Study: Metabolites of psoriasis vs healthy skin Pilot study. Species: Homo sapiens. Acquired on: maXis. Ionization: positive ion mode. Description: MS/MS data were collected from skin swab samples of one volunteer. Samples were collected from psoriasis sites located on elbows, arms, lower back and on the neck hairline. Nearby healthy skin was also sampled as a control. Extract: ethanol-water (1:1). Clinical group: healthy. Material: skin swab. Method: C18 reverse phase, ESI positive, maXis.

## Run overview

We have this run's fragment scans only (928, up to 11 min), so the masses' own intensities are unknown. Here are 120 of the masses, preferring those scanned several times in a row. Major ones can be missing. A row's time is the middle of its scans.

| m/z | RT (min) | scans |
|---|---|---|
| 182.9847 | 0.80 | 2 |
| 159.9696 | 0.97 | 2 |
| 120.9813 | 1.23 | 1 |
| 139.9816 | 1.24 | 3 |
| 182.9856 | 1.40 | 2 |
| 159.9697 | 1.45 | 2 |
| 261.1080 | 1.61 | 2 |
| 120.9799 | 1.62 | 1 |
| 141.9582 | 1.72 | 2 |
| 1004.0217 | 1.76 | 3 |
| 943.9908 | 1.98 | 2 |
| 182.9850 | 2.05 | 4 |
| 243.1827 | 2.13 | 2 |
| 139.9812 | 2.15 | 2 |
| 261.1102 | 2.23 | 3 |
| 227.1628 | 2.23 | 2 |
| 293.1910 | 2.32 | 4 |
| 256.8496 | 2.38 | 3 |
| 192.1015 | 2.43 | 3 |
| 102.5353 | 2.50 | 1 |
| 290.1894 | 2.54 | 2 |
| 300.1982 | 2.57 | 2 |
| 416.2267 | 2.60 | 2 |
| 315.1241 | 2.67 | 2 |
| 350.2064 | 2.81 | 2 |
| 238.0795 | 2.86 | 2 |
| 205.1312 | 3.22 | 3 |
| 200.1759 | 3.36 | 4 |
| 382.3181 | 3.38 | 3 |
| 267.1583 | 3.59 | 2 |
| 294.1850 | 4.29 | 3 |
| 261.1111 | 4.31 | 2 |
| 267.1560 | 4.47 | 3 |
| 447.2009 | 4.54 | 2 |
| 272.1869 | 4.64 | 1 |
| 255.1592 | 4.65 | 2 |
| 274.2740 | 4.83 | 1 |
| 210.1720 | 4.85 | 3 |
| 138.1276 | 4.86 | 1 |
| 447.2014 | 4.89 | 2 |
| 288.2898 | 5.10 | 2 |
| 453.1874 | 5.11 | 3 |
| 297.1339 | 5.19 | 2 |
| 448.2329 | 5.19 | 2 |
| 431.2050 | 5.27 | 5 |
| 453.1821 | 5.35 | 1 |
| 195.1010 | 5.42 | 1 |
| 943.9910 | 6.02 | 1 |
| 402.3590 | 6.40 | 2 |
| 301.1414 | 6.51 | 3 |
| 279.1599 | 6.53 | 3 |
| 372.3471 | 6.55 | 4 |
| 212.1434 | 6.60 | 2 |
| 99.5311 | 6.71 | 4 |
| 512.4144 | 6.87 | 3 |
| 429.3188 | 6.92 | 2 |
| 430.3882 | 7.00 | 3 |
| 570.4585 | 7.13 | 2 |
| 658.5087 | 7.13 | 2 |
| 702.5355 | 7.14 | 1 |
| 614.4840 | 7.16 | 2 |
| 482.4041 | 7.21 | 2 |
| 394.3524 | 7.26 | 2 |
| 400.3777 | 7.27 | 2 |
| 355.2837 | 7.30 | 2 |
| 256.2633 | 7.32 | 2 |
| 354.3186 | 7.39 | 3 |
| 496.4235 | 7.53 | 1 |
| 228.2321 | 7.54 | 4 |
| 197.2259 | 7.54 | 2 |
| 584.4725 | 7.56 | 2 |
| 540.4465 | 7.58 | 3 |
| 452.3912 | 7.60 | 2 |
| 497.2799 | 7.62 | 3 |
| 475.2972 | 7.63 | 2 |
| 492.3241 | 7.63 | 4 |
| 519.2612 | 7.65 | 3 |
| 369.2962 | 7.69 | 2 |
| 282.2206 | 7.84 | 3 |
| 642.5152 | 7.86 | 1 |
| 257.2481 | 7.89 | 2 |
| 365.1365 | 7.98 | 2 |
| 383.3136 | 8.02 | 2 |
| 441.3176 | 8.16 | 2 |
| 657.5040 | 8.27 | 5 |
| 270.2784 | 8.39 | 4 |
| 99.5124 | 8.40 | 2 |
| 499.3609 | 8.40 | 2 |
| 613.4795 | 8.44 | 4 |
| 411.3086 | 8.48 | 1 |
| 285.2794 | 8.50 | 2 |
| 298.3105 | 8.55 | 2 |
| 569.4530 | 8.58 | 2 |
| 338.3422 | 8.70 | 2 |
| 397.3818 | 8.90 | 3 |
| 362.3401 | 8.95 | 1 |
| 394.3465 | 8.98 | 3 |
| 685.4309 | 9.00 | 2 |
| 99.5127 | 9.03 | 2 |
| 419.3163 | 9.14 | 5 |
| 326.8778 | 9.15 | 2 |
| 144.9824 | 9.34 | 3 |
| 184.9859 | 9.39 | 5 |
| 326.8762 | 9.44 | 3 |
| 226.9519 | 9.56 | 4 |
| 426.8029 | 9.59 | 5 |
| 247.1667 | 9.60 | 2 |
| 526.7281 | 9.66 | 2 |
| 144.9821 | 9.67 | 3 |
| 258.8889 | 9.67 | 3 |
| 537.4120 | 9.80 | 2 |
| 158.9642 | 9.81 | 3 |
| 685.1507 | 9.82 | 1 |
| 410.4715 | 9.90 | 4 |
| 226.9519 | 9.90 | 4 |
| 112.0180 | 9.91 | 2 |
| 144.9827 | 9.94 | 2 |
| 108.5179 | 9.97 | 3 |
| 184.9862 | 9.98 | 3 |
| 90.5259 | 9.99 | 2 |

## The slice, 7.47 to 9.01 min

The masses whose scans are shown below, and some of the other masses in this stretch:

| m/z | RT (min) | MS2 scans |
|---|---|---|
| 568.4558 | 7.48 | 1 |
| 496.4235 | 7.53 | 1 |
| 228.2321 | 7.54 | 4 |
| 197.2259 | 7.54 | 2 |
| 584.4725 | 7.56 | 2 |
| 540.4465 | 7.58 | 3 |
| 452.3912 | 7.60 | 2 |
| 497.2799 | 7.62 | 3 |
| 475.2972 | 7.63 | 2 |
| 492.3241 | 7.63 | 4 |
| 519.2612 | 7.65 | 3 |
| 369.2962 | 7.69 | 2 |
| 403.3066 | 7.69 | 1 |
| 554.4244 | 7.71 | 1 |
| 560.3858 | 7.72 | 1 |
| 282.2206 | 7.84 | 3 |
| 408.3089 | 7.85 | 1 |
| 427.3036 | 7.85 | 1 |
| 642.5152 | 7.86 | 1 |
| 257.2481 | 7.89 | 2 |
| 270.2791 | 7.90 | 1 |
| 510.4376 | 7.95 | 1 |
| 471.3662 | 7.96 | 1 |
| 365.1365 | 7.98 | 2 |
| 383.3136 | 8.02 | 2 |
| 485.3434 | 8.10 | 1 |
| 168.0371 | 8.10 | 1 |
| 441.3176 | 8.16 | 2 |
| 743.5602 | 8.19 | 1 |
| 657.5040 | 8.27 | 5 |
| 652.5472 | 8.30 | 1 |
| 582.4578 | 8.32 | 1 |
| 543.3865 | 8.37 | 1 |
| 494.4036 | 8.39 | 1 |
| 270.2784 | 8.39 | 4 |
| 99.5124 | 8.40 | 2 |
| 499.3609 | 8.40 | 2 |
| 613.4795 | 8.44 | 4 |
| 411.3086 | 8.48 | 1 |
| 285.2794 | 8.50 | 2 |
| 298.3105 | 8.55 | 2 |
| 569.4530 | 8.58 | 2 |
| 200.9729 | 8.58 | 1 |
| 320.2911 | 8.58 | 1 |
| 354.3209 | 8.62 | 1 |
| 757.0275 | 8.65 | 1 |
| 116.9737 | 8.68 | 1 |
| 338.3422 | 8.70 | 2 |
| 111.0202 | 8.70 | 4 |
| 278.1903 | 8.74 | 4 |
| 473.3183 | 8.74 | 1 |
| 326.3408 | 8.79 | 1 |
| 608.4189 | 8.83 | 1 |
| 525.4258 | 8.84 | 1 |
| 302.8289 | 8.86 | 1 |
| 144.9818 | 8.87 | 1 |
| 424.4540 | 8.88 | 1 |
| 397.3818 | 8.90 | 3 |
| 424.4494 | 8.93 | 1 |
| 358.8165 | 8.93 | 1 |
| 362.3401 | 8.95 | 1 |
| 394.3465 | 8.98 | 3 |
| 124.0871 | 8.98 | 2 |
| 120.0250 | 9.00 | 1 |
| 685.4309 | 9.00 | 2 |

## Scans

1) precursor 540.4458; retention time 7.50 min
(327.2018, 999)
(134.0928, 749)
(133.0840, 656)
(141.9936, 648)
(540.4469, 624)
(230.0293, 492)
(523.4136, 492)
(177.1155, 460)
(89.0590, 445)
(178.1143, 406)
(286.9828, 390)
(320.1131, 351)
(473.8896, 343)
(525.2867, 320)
Best ion formula, uncertain: C28H62NO8+. This scan alone may not settle the call.

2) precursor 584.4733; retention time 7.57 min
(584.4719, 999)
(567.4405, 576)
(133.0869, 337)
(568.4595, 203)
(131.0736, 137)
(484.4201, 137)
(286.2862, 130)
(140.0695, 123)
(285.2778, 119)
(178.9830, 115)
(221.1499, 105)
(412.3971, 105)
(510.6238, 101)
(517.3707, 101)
Best ion formula, uncertain: C30H66NO9+.

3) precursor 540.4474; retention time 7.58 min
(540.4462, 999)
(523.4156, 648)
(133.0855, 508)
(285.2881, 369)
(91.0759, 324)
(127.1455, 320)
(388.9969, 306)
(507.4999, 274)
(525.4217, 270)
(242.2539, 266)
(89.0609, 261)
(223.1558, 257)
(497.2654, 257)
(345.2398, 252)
Best ion formula, uncertain: C28H62NO8+. Some main peaks are unassigned, so the spectrum may be mixed.

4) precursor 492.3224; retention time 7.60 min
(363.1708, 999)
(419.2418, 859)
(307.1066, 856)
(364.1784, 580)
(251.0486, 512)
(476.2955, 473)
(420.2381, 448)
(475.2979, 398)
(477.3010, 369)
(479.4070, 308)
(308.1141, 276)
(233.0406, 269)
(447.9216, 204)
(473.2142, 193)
Best ion formula, uncertain: C30H42N3O3+.

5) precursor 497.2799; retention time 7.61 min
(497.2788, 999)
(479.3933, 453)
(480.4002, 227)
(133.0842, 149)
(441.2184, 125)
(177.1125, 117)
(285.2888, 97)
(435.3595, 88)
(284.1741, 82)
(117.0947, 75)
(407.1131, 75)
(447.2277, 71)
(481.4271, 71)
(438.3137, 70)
The ion is C28H43NaO4P+. This ion alone may not settle the call.

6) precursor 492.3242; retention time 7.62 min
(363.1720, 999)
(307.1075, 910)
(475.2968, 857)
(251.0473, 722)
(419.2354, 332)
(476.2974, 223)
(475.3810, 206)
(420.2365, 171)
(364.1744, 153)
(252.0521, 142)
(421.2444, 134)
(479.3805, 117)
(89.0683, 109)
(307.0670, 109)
Best ion formula, uncertain: C28H47NO4P+. Confidence 0.81. Likely class: Organic phosphoric acids and derivatives.
Annotated peaks:
- 251.0473 = C12H12O4P+
- 363.1720 = C20H28O4P+
- 419.2354 = C24H36O4P+ (C4H11N lost)
- 475.2968 = C28H44O4P+ (NH3 lost)

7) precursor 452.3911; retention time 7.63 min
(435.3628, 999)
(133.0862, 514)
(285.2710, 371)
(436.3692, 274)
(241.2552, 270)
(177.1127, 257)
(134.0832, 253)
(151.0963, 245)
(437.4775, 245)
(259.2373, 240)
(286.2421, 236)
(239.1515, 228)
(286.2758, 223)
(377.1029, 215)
Neutral losses: NH3 to 435.3628. No formula scored well. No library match.

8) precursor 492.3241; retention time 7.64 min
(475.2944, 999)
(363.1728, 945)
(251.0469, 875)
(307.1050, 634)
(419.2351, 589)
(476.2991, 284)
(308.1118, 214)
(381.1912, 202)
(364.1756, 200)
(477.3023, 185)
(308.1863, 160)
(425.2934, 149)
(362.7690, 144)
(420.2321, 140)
Best ion formula, uncertain: C28H47NO4P+.

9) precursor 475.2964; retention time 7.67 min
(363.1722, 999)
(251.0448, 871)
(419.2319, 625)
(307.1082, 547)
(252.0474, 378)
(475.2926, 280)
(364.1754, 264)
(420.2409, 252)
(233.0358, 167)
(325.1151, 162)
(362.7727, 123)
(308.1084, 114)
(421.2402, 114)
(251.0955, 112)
Best ion formula, uncertain: C28H44O4P+. This scan alone may not settle the call.

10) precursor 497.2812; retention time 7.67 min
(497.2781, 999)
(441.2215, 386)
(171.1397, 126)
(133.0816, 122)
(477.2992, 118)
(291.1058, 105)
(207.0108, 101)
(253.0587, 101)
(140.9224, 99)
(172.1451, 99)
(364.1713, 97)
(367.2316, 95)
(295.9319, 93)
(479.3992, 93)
Best ion formula, uncertain: C28H43NaO4P+. This ion alone may not settle the call.

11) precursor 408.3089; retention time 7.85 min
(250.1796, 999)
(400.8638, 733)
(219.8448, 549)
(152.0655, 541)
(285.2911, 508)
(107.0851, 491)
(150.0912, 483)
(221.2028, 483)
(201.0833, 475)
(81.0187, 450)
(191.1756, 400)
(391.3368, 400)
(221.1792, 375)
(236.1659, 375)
No formula scored well. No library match.

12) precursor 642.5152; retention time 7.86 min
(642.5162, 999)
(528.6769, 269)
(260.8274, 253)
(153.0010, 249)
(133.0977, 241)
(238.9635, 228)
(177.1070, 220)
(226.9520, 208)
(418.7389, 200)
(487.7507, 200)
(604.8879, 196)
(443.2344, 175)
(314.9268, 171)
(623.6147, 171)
No formula scored well. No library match.

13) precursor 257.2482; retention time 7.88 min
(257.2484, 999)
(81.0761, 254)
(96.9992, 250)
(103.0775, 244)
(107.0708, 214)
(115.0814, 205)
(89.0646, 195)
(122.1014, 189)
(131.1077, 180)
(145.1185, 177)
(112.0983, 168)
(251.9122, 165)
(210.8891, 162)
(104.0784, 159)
The ion is C16H33O2+. This scan alone may not settle the call. Some main peaks are unassigned, so the spectrum may be mixed.

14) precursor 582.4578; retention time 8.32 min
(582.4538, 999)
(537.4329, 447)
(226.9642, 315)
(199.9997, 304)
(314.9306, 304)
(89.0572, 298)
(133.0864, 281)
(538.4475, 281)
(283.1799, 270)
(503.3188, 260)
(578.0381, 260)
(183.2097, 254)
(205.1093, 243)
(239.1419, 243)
No formula scored well. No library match.

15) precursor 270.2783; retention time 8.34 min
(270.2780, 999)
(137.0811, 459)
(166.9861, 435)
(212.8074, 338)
Best ion formula, uncertain: C17H36NO+. This scan alone may not settle the call.

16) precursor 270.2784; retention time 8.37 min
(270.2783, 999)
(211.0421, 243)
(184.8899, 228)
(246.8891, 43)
Best ion formula, uncertain: C17H36NO+. This scan alone may not settle the call.

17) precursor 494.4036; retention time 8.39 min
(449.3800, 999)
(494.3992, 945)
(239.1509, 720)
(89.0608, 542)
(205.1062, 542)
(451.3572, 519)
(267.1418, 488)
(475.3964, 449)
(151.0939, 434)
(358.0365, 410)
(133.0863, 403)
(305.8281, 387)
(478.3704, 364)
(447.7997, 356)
Neutral losses: CH3NO to 449.3800. No formula scored well. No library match.

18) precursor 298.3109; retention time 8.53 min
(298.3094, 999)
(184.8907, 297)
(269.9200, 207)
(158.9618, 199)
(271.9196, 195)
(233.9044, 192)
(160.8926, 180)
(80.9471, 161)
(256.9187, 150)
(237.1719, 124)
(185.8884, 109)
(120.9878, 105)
Best ion formula, uncertain: C19H40NO+. Some main peaks are unassigned, so the spectrum may be mixed.

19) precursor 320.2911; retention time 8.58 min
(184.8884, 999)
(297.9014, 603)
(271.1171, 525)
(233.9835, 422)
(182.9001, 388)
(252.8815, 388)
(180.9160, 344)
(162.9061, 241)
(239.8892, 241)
Best ion formula, uncertain: C19H39NNaO+. This ion alone may not settle the call. Some main peaks are unassigned, so the spectrum may be mixed.

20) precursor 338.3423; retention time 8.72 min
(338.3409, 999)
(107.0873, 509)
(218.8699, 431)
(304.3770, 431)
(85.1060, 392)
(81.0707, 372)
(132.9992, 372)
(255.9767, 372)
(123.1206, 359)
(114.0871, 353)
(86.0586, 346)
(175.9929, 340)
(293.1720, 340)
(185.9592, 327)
Best ion formula, uncertain: C22H44NO+. Some main peaks are unassigned, so the spectrum may be mixed.

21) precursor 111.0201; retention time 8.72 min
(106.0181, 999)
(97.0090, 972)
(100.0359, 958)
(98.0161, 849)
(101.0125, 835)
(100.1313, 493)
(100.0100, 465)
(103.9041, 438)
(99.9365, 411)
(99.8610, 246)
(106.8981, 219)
Best ion formula, uncertain: C2H8O3P+. This scan alone may not settle the call. Some main peaks are unassigned, so the spectrum may be mixed.

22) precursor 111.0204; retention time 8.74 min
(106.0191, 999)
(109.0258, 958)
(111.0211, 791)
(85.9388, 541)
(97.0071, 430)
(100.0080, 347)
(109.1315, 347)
Best ion formula, uncertain: C2H8O3P+. This scan alone may not settle the call.

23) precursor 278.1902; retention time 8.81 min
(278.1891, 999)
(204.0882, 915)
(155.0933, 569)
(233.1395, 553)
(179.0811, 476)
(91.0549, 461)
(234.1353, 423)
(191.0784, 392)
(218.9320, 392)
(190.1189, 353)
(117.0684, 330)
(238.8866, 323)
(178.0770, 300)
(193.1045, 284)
The ion is C20H24N+. This scan alone may not settle the call. Some main peaks are unassigned, so the spectrum may be mixed.

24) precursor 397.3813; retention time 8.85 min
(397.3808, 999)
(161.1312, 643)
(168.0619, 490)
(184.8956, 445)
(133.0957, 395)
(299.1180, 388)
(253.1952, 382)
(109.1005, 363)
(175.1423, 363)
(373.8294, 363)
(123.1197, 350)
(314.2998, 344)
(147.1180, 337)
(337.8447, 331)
No formula scored well. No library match.

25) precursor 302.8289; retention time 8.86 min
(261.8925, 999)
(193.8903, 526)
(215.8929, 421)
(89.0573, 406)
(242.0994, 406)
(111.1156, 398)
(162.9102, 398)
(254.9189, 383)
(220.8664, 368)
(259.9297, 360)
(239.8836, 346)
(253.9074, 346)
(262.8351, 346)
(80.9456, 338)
Likely inorganic or metal-containing ion. Confidence 0.65.

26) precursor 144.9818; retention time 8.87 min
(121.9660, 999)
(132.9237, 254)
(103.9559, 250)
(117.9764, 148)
Likely inorganic or metal-containing ion. This scan alone may not settle the call. Confidence 0.69.

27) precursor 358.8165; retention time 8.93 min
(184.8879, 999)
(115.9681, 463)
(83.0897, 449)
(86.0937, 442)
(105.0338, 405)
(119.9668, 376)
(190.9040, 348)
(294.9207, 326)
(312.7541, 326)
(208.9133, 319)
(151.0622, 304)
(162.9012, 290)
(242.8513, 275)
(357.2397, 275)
Likely inorganic or metal-containing ion. Confidence 0.65.

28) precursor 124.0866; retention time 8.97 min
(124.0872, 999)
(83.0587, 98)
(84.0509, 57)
The ion is C6H10N3+. This scan alone may not settle the call.

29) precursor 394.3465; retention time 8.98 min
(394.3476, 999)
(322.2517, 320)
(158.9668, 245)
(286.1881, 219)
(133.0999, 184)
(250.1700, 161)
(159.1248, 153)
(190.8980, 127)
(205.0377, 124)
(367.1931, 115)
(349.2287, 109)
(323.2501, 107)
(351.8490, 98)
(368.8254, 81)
[M+H]+ of C28H43N, probably DODPA, CC(C)(C)CC(C)(C)c1ccc(Nc2ccc(C(C)(C)CC(C)(C)C)cc2)cc1.

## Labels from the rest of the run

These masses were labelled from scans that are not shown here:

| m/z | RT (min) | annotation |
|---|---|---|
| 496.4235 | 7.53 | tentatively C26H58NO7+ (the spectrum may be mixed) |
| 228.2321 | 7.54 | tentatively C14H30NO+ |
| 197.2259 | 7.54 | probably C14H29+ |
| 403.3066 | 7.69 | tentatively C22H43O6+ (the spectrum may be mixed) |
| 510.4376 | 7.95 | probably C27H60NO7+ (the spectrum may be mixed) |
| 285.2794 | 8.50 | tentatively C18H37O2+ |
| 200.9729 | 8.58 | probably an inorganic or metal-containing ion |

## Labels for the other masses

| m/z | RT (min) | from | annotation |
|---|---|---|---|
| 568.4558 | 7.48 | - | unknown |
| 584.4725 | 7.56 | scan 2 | tentatively C30H66NO9+ |
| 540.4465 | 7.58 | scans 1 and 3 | tentatively C28H62NO8+ |
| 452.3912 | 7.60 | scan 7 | unknown |
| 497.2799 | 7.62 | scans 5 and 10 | probably C28H43NaO4P+ |
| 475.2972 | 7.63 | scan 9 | tentatively C28H44O4P+ |
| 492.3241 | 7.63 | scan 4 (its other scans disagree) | tentatively C30H42N3O3+ |
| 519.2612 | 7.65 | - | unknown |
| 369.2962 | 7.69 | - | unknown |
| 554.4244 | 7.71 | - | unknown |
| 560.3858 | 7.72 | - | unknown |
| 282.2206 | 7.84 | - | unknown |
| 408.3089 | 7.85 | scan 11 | unknown |
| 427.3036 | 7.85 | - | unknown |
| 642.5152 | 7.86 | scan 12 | unknown |
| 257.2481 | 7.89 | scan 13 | probably C16H33O2+ (the spectrum may be mixed) |
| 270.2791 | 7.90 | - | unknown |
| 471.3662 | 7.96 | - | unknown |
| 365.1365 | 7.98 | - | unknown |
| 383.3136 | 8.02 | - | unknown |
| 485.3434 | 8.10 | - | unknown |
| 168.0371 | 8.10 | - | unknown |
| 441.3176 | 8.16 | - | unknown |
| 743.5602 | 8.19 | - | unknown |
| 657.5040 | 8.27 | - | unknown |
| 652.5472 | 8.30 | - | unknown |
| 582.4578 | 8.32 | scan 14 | unknown |
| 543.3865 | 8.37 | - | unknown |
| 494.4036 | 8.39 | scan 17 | unknown |
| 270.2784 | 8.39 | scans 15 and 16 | tentatively C17H36NO+ |
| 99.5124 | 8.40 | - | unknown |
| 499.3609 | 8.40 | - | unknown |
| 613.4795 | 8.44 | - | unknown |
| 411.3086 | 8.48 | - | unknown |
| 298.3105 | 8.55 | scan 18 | tentatively C19H40NO+ (the spectrum may be mixed) |
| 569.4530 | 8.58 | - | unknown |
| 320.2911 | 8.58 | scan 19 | tentatively C19H39NNaO+ (the spectrum may be mixed) |
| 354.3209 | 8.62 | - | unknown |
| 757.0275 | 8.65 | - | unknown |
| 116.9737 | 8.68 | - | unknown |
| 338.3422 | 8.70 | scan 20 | tentatively C22H44NO+ (the spectrum may be mixed) |
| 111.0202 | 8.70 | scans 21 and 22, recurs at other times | tentatively C2H8O3P+ (the spectrum may be mixed) (perhaps background, or a peak's tail) |
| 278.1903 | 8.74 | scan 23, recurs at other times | probably C20H24N+ (the spectrum may be mixed) (perhaps background, or a peak's tail) |
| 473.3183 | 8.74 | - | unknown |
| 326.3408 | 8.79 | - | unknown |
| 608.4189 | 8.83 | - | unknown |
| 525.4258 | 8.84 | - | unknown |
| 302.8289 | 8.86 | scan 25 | probably an inorganic or metal-containing ion |
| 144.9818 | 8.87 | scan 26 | probably an inorganic or metal-containing ion |
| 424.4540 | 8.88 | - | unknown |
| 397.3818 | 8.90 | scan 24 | unknown |
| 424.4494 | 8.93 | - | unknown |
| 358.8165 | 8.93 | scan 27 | probably an inorganic or metal-containing ion |
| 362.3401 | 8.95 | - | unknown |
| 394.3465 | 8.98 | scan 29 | likely DODPA, C28H43N [M+H]+, usually a lab contaminant |
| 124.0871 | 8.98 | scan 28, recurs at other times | probably C6H10N3+ (perhaps background, or a peak's tail) |
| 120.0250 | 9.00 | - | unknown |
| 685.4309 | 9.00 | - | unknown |